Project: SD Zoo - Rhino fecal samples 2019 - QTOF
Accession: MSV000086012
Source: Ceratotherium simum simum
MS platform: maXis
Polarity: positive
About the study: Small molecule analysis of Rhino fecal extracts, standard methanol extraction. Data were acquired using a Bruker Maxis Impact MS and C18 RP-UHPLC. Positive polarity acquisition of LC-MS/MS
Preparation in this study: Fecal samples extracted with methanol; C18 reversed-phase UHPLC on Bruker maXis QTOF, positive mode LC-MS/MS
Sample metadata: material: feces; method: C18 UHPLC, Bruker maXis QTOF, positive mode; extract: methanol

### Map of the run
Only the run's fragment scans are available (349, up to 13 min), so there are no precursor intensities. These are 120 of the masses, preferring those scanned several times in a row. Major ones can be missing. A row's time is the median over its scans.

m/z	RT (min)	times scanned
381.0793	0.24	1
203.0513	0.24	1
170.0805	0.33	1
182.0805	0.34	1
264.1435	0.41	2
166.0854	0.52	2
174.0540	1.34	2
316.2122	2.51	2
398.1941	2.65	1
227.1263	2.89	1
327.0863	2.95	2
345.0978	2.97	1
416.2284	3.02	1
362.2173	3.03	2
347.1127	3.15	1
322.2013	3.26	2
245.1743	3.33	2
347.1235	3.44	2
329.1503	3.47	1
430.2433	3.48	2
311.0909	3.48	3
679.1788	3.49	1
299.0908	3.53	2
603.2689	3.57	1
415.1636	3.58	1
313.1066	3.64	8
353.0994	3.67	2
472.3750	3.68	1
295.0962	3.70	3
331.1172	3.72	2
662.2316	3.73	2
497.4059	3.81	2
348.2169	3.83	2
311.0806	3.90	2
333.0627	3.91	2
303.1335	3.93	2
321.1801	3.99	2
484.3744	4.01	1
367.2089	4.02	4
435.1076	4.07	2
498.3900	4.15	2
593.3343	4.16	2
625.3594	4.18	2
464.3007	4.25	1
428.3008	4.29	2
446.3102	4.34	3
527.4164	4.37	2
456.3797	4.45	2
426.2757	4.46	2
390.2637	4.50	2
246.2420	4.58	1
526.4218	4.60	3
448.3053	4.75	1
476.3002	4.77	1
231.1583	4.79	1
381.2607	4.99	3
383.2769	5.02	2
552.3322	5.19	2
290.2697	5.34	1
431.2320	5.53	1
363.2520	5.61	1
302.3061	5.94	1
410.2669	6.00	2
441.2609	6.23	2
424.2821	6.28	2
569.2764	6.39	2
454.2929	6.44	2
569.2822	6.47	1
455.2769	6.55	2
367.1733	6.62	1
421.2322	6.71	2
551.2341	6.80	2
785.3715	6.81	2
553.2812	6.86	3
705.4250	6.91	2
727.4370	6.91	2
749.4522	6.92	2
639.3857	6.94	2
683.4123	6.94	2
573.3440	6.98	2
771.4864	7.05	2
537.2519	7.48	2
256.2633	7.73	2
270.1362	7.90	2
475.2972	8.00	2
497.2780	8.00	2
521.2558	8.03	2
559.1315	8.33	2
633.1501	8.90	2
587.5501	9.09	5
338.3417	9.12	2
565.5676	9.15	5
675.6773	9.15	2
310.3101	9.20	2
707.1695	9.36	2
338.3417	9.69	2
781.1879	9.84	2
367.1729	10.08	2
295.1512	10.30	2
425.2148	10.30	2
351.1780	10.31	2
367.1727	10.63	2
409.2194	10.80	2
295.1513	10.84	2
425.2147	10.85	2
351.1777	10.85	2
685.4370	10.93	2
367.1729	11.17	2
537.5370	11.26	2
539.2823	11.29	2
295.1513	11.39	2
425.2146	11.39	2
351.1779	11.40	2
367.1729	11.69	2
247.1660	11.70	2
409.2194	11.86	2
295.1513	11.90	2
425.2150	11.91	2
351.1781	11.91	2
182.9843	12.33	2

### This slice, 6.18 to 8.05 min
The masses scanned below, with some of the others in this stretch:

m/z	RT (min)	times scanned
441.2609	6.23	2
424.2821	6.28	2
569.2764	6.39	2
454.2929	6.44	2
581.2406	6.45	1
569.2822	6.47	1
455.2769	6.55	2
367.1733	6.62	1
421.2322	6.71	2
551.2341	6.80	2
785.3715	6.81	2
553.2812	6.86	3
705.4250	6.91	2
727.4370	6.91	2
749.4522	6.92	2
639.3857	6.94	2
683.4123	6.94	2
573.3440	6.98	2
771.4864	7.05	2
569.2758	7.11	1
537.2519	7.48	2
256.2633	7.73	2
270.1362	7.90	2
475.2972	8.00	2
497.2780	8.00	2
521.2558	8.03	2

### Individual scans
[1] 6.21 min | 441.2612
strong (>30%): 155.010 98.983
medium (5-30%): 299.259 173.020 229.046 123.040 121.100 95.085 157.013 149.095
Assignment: Tentative composition C20H42O8P+. Confidence 0.57.
Assigned peaks: 299.259: C18H35O3+; 173.020: C3H10O6P+; 149.095: C10H13O+; 121.100: C9H13+; 98.983: H4O4P+; 95.085: C7H11+

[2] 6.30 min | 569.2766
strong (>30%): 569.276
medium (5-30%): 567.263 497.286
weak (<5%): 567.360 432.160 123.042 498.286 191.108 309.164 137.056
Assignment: Tentative composition C33H37N4O5+. A better scan would help confirm this.

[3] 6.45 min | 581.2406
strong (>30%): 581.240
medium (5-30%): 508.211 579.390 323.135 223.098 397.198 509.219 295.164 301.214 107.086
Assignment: Tentative composition C33H33N4O6+. A better scan would help confirm this. Confidence 0.79.
Assigned peaks: 581.240: C33H33N4O6+ (precursor); 509.219: C30H29N4O4+ loss of C3H4O2; 508.211: C32H30NO5+ loss of CH3N3O; 107.086: C8H11+

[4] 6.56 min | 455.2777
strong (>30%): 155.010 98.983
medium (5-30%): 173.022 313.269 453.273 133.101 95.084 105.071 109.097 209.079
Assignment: Tentative composition C21H44O8P+. Confidence 0.73. Likely class: Glycerophospholipids. A better scan would help confirm this.
Assigned peaks: 313.269: C19H37O3+; 209.079: C11H13O4+; 133.101: C10H13+; 105.071: C8H9+; 98.983: H4O4P+; 95.084: C7H11+

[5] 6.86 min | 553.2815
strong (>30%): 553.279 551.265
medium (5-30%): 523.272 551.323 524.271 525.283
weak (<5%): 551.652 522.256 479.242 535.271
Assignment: Tentative composition C30H42NaO8+. A better scan would help confirm this.

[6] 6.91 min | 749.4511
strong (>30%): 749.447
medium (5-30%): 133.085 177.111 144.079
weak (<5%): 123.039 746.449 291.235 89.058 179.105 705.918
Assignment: Tentative composition C34H69O17+. A better scan would help confirm this. Confidence 0.73.
Assigned peaks: 749.447: C34H69O17+ (precursor); 179.105: C11H15O2+; 177.111: C8H17O4+; 133.085: C6H13O3+; 89.058: C4H9O2+

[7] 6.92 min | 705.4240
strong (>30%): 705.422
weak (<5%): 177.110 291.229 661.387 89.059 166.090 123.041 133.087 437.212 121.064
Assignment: Tentative composition C32H65O16+. A better scan would help confirm this.

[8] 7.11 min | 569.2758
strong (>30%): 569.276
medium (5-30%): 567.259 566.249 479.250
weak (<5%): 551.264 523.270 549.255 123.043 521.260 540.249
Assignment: Tentative composition C33H37N4O5+. A better scan would help confirm this.

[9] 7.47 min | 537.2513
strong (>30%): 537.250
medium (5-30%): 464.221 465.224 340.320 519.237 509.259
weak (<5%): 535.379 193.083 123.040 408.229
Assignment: Ion C32H33N4O4+, likely [M+H]+ of C32H32N4O4; structure open. A better scan would help confirm this. Confidence 0.74.
Chance of each structure for C32H32N4O4 [M+H]+: C=Cc1c(C)c2cc3nc(cc4[nH]c(cc5nc(cc1[nH]2)C(C)=C5CC)c(C)c4C(=O)O)C(CCC(=O)O)=C3C (0.08); CCC1=C(C)C2=CC3=NC(=CC4=NC(=CC5=NC(=CC1=N2)C(C)=C5)C(C)=C4CCC(=O)O)C(CCC(=O)O)=C3C (0.04); none of these (0.88)
Assigned peaks: 537.250: C32H33N4O4+ (precursor); 519.237: C32H31N4O3+ loss of H2O; 464.221: C31H30NO3+ loss of CH3N3O; 123.040: C2H7N2O4+

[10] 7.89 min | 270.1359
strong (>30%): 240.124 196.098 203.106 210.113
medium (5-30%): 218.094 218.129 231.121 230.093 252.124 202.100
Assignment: Losses from the precursor: H2O to 252.124, CH2O to 240.124, C2H4O2 to 210.113. Formula candidates: C12H21N3O2P+ 0.08. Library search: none.

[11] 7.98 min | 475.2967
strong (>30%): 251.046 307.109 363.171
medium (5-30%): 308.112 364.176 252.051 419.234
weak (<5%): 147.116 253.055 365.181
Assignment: Ion C28H44O4P+, likely [M+H]+ of C28H43O4P; structure open.

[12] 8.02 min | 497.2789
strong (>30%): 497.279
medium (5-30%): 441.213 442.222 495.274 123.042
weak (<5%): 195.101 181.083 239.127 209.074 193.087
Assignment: Appears at about the same time as scan 11, and together they fit one molecule, C28H43O4P, as [M+H]+ there and [M+Na]+ here. Going by this scan only: Tentatively Cc1c(C)c(S(=O)(=O)NC(N)=NCCCC(N)C(=O)OC(C)(C)C)c(C)c2c1OC(C)(C)CC2 (C24H40N4O5S, [M+H]+). A better scan would help confirm this. Confidence 0.53.
Chance of each structure for C24H40N4O5S [M+H]+: Cc1c(C)c(S(=O)(=O)NC(N)=NCCCC(N)C(=O)OC(C)(C)C)c(C)c2c1OC(C)(C)CC2 (0.53); none of these (0.47)
Assigned peaks: 441.213: C20H33N4O5S+ loss of C4H8; 209.074: C10H13N2OS+; 195.101: C11H15O3+; 123.042: C7H7O2+

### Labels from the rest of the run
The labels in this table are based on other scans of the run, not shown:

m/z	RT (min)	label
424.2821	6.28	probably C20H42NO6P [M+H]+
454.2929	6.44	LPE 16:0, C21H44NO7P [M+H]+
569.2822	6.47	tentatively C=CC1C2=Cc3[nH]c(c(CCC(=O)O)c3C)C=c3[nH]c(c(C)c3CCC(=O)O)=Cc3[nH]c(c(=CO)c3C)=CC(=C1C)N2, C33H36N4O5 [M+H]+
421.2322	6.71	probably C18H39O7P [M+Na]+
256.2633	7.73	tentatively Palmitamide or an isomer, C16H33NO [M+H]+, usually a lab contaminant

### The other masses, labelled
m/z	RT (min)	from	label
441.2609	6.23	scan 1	tentatively C20H42O8P+
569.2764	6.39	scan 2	tentatively C33H37N4O5+
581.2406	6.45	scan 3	tentatively C33H33N4O6+
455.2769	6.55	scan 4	tentatively C21H44O8P+
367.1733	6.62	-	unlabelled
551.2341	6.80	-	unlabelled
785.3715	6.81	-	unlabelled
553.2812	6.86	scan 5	tentatively C30H42NaO8+
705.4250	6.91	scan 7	tentatively C32H65O16+
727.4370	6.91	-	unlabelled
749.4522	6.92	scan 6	tentatively C34H69O17+
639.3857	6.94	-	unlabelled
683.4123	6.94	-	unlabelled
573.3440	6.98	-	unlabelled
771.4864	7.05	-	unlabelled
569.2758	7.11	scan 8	tentatively C33H37N4O5+
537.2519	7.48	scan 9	probably C32H32N4O4 [M+H]+
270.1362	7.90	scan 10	unlabelled
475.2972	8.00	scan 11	probably C28H43O4P [M+H]+
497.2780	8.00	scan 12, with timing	tentatively Cc1c(C)c(S(=O)(=O)NC(N)=NCCCC(N)C(=O)OC(C)(C)C)c(C)c2c1OC(C)(C)CC2, C24H40N4O5S [M+H]+, though it may just be [M+Na]+ of the molecule that gives 475.2972 (C28H43O4P)
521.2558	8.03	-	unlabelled